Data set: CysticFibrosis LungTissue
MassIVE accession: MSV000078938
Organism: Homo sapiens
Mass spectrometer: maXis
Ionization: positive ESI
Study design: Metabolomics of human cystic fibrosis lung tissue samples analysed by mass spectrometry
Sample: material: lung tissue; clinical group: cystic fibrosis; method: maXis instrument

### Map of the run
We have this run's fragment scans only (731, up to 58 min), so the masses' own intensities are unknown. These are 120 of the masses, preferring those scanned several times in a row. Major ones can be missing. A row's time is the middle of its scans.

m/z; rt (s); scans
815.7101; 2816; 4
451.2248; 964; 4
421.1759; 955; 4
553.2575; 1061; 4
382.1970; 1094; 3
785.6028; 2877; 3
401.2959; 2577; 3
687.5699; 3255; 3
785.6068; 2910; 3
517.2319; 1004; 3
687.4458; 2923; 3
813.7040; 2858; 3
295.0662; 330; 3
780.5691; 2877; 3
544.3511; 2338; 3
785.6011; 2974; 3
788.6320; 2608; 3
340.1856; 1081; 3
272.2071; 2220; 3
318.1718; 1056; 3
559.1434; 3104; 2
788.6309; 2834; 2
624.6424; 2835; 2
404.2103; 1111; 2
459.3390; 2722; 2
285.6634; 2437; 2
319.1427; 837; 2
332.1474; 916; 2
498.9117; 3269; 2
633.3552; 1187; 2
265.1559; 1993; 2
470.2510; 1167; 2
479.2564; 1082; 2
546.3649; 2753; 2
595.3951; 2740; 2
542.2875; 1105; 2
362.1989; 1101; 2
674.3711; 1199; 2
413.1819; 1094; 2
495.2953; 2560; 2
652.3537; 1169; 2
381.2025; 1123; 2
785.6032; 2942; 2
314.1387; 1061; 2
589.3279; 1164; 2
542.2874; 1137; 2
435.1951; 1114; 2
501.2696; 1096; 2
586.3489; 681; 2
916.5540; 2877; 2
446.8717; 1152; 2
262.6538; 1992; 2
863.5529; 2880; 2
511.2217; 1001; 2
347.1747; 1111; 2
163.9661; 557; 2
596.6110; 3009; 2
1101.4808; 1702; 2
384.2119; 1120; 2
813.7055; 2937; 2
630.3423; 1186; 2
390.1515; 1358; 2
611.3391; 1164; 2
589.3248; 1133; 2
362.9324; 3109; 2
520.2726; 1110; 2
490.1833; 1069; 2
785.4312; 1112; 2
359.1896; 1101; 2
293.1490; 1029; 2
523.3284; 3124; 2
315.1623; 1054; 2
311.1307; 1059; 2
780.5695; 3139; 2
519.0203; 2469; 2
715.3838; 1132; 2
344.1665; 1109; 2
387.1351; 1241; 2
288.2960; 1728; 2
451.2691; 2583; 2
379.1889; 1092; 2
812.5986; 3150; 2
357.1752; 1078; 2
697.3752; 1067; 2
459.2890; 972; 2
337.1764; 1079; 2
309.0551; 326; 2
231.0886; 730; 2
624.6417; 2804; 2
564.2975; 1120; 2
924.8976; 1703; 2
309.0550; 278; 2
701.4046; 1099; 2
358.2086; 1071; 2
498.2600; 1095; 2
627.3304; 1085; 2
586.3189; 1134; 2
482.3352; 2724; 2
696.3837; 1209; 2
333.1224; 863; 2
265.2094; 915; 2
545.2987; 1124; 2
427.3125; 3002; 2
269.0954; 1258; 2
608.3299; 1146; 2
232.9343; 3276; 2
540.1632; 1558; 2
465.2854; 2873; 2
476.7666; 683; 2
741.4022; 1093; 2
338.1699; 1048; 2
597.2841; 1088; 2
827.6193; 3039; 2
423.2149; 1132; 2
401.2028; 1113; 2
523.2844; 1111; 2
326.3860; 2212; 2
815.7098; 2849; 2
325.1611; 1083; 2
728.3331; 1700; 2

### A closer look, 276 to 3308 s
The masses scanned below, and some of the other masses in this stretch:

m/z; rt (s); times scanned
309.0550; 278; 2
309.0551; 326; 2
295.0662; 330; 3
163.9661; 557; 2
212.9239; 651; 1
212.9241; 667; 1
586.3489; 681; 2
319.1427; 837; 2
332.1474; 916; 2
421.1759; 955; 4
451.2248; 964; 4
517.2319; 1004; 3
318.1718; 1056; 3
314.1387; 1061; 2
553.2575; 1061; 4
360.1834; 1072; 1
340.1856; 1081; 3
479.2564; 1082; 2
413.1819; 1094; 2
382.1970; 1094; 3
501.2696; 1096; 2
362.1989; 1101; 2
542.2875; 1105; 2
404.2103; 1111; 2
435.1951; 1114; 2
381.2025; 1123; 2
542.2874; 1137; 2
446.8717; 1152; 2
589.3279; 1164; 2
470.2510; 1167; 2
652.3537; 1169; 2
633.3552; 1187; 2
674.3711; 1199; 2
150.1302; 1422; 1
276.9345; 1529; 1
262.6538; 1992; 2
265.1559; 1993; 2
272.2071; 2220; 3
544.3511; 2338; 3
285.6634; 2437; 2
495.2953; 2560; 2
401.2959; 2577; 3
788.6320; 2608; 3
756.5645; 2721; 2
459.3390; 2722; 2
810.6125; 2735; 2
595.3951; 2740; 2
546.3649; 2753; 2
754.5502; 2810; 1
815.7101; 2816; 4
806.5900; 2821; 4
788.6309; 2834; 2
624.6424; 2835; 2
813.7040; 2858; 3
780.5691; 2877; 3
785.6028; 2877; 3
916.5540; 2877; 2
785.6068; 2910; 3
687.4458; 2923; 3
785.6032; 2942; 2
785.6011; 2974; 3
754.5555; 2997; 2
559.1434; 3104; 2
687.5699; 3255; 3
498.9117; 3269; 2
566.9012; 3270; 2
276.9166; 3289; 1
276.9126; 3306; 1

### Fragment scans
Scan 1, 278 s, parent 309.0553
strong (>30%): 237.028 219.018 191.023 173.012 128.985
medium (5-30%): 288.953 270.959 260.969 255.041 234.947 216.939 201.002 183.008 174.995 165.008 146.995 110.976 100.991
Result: Reads as metal adduct ion. Confidence 0.65.

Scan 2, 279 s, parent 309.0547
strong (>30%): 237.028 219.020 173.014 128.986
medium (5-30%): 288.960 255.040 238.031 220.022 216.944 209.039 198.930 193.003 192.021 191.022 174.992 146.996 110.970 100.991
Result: Reads as metal adduct ion. Confidence 0.73.

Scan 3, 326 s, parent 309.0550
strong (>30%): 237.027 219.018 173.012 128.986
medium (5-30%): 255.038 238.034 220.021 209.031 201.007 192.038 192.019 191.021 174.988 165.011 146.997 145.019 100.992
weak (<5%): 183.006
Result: Reads as metal adduct ion. Confidence 0.73.

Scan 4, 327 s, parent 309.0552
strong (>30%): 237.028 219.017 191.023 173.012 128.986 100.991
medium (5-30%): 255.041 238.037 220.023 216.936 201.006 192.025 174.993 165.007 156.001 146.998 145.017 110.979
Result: Reads as metal adduct ion. Confidence 0.65.

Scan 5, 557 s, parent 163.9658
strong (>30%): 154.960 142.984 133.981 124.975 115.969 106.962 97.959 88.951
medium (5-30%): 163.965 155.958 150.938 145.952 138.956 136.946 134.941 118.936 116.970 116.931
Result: Reads as inorganic or metal-containing ion. Confidence 0.80.

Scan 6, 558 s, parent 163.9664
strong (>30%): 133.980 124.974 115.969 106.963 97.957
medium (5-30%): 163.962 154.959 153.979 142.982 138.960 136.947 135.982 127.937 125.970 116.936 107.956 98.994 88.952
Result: Reads as inorganic or metal-containing ion. Confidence 0.80.

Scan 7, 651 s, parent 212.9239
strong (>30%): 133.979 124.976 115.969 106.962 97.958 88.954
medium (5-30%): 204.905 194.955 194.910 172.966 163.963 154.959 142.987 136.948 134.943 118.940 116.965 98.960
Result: Reads as inorganic or metal-containing ion. Confidence 0.80.

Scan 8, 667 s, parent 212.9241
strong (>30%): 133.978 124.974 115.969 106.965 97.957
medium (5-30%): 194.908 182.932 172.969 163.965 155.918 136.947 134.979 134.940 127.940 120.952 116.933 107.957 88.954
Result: Reads as inorganic or metal-containing ion. Confidence 0.80.

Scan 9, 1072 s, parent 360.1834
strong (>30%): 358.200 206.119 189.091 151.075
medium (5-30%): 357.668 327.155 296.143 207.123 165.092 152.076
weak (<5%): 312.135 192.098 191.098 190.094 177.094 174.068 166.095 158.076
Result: Ion C20H26NO5+, likely [M+H]+ of C20H25NO5; structure open. Confidence 0.81. Class: Isoquinolines and derivatives.
Structure candidates for C20H25NO5 [M+H]+, most likely first:
- 0.21 COc1cc2c(cc1OC)C(Cc1ccc(OC(O)O)cc1)N(C)CC2
- 0.17 COc1cc2c(cc1OC)C(Cc1cc(O)c(OC)c(O)c1)N(C)CC2
- 0.62 none of these
Assigned peaks:
- 206.119: C12H16NO2+ (loss of C8H10O3)
- 189.091: C12H13O2+ (loss of C8H13NO3)
- 165.092: C10H13O2+ (loss of C10H13NO3)
- 151.075: C9H11O2+

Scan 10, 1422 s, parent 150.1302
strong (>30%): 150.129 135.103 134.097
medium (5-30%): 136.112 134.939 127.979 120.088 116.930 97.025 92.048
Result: Best ion formula, uncertain: C10H16N+. Confidence 0.90.
Assigned peaks:
- 150.129: C10H16N+ (precursor)
- 136.112: C9H14N+ (loss of CH2)
- 134.097: C9H12N+ (loss of CH4)
- 92.048: C6H6N+ (loss of C4H10)

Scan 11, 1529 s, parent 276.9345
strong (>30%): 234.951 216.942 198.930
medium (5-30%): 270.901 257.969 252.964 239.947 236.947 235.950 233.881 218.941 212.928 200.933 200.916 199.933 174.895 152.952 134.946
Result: Reads as inorganic or metal-containing ion. Confidence 0.80.

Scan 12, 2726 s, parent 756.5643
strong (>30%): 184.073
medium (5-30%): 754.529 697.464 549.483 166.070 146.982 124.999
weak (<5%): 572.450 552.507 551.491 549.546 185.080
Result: Ion C42H79NO8P+, likely [M+H]+ of C42H78NO8P; structure open. Confidence 0.93. Class: Glycerophospholipids.
Assigned peaks:
- 185.080: C9H13O4+
- 184.073: C5H15NO4P+
- 166.070: C5H12NO5+
- 124.999: C2H6O4P+

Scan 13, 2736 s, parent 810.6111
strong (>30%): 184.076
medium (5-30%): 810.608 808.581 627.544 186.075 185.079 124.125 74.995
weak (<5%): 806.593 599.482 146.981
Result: Best ion formula, uncertain: C46H85NO8P+. Confidence 0.51.
Assigned peaks:
- 810.608: C46H85NO8P+ (precursor)
- 186.075: C8H12NO4+

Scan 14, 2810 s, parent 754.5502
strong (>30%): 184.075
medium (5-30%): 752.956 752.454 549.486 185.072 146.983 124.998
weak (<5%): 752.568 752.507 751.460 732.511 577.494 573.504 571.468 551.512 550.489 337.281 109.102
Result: Probably SM 36:6;O3, C41H73N2O7P, as [M+NH4]+. Confidence 0.71.

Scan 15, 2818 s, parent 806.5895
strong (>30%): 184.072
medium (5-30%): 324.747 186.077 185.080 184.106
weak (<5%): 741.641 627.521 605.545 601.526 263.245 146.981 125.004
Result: Ion C43H85NO10P+, likely [M+H]+ of C43H84NO10P; structure open. Confidence 0.82. Class: Glycerophospholipids.
Assigned peaks:
- 185.080: C9H13O4+
- 184.072: C5H15NO4P+

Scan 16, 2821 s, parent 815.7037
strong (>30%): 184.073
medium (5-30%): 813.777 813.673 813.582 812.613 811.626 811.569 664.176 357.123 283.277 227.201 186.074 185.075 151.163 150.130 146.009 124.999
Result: Ion C47H96N2O6P+, likely [M+H]+ of C47H95N2O6P; structure open. Confidence 0.85. Class: Sphingolipids.
Assigned peaks:
- 283.277: C17H35N2O+
- 227.201: C14H27O2+
- 184.073: C5H15NO4P+

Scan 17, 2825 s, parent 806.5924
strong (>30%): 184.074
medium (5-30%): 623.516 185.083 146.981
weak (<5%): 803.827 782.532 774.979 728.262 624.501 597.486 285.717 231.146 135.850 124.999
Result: Ion C43H85NO10P+, likely [M+H]+ of C43H84NO10P; structure open. Confidence 0.79. Class: Glycerophospholipids. A better scan would help confirm this.
Assigned peaks:
- 124.999: C2H6O4P+

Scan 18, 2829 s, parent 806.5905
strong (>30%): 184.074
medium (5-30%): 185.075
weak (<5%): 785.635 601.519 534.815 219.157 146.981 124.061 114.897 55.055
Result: Ion C43H85NO10P+, likely [M+H]+ of C43H84NO10P; structure open. Confidence 0.78. Class: Glycerophospholipids. A better scan would help confirm this.
Assigned peaks:
- 55.055: C4H7+

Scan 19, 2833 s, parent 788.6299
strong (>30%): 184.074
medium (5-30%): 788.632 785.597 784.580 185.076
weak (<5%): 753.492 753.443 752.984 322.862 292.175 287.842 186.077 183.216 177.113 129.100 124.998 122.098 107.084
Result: Best ion formula, uncertain: C43H87N3O7P+. Confidence 0.52.

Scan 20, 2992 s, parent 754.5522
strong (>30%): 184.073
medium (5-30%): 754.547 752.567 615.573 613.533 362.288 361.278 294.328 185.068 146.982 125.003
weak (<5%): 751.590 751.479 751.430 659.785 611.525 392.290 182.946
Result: Best ion formula, uncertain: C41H77N3O7P+. Confidence 0.52.
Assigned peaks:
- 754.547: C41H77N3O7P+ (precursor)
- 185.068: C4H14N2O4P+

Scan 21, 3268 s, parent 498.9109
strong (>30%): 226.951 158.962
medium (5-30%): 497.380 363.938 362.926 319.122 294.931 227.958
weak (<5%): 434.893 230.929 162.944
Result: Reads as inorganic or metal-containing ion. Confidence 0.80.

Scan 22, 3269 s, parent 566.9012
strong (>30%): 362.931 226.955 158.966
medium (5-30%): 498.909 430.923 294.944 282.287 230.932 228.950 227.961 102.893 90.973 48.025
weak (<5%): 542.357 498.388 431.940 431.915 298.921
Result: Reads as inorganic or metal-containing ion. Confidence 0.80.

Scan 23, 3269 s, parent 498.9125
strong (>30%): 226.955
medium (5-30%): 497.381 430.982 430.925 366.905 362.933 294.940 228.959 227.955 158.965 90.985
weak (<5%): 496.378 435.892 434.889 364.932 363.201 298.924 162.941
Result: Reads as inorganic or metal-containing ion. Confidence 0.80.

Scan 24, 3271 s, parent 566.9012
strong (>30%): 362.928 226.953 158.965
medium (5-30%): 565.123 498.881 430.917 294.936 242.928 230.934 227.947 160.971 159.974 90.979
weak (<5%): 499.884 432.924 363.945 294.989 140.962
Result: Reads as inorganic or metal-containing ion. Confidence 0.80.

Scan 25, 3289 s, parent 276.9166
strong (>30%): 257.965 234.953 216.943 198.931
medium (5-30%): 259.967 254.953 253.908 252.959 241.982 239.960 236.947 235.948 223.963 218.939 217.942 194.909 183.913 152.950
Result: Reads as inorganic or metal-containing ion. Confidence 0.80.

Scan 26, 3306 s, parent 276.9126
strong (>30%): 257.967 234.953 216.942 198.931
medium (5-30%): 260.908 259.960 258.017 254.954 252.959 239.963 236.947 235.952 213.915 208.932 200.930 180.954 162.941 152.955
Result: Reads as inorganic or metal-containing ion. Confidence 0.80.

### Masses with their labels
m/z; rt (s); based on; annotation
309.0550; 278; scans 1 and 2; probably a metal adduct ion
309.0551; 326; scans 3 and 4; probably a metal adduct ion
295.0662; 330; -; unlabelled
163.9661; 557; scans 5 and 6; probably an inorganic or metal-containing ion
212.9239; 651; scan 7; probably an inorganic or metal-containing ion
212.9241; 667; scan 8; probably an inorganic or metal-containing ion
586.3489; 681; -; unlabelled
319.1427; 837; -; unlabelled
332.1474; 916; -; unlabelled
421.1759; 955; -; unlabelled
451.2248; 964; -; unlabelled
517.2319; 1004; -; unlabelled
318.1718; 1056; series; likely a PEG-type polymer or detergent, in a series with steps of C2H4O
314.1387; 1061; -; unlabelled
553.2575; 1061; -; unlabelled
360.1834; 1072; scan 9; probably C20H25NO5 [M+H]+, in a PEG-type series, so probably a contaminant
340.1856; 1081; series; likely a PEG-type polymer or detergent, in a series with steps of C2H4O
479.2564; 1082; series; likely a PEG-type polymer or detergent, in a series with steps of C2H4O
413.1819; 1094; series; likely a PEG-type polymer or detergent, in a series with steps of C2H4O
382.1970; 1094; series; likely a PEG-type polymer or detergent, in a series with steps of C2H4O
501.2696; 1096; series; likely a PEG-type polymer or detergent, in a series with steps of C2H4O
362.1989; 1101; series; likely a PEG-type polymer or detergent, in a series with steps of C2H4O
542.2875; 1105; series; likely a PEG-type polymer or detergent, in a series with steps of C2H4O
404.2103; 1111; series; likely a PEG-type polymer or detergent, in a series with steps of C2H4O
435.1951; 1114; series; likely a PEG-type polymer or detergent, in a series with steps of C2H4O
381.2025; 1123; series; likely a PEG-type polymer or detergent, in a series with steps of C2H4O
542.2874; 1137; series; likely a PEG-type polymer or detergent, in a series with steps of C2H4O
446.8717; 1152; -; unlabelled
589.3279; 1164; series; likely a PEG-type polymer or detergent, in a series with steps of C2H4O
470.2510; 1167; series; likely a PEG-type polymer or detergent, in a series with steps of C2H4O
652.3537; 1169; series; likely a PEG-type polymer or detergent, in a series with steps of C2H4O
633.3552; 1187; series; likely a PEG-type polymer or detergent, in a series with steps of C2H4O
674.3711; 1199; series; likely a PEG-type polymer or detergent, in a series with steps of C2H4O
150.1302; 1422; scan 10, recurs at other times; tentatively C10H16N+ (perhaps background, or a peak's tail)
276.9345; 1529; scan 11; probably an inorganic or metal-containing ion
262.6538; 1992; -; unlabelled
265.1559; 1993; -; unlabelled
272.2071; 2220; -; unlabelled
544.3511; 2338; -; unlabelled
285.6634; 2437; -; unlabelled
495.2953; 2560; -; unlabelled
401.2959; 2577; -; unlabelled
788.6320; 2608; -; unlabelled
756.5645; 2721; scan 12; probably C42H78NO8P [M+H]+
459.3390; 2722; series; likely a PEG-type polymer or detergent, in a series with steps of C2H4O
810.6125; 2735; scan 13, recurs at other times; tentatively C46H85NO8P+ (perhaps background, or a peak's tail)
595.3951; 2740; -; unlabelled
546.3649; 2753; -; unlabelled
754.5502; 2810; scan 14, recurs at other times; likely SM 36:6;O3, C41H73N2O7P [M+NH4]+ (perhaps background, or a peak's tail)
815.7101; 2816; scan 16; probably C47H95N2O6P [M+H]+
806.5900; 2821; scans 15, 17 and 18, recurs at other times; probably C43H84NO10P [M+H]+ (perhaps background, or a peak's tail)
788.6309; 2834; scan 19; tentatively C43H87N3O7P+
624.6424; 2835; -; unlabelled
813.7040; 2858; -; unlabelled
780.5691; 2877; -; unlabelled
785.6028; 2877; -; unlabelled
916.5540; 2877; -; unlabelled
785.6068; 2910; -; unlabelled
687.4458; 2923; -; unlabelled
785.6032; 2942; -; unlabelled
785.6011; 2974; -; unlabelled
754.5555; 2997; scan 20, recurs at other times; tentatively C41H77N3O7P+ (perhaps background, or a peak's tail)
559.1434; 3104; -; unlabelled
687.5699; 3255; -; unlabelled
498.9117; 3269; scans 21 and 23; probably an inorganic or metal-containing ion
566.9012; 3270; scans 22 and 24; probably an inorganic or metal-containing ion
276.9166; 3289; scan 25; probably an inorganic or metal-containing ion
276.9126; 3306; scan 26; probably an inorganic or metal-containing ion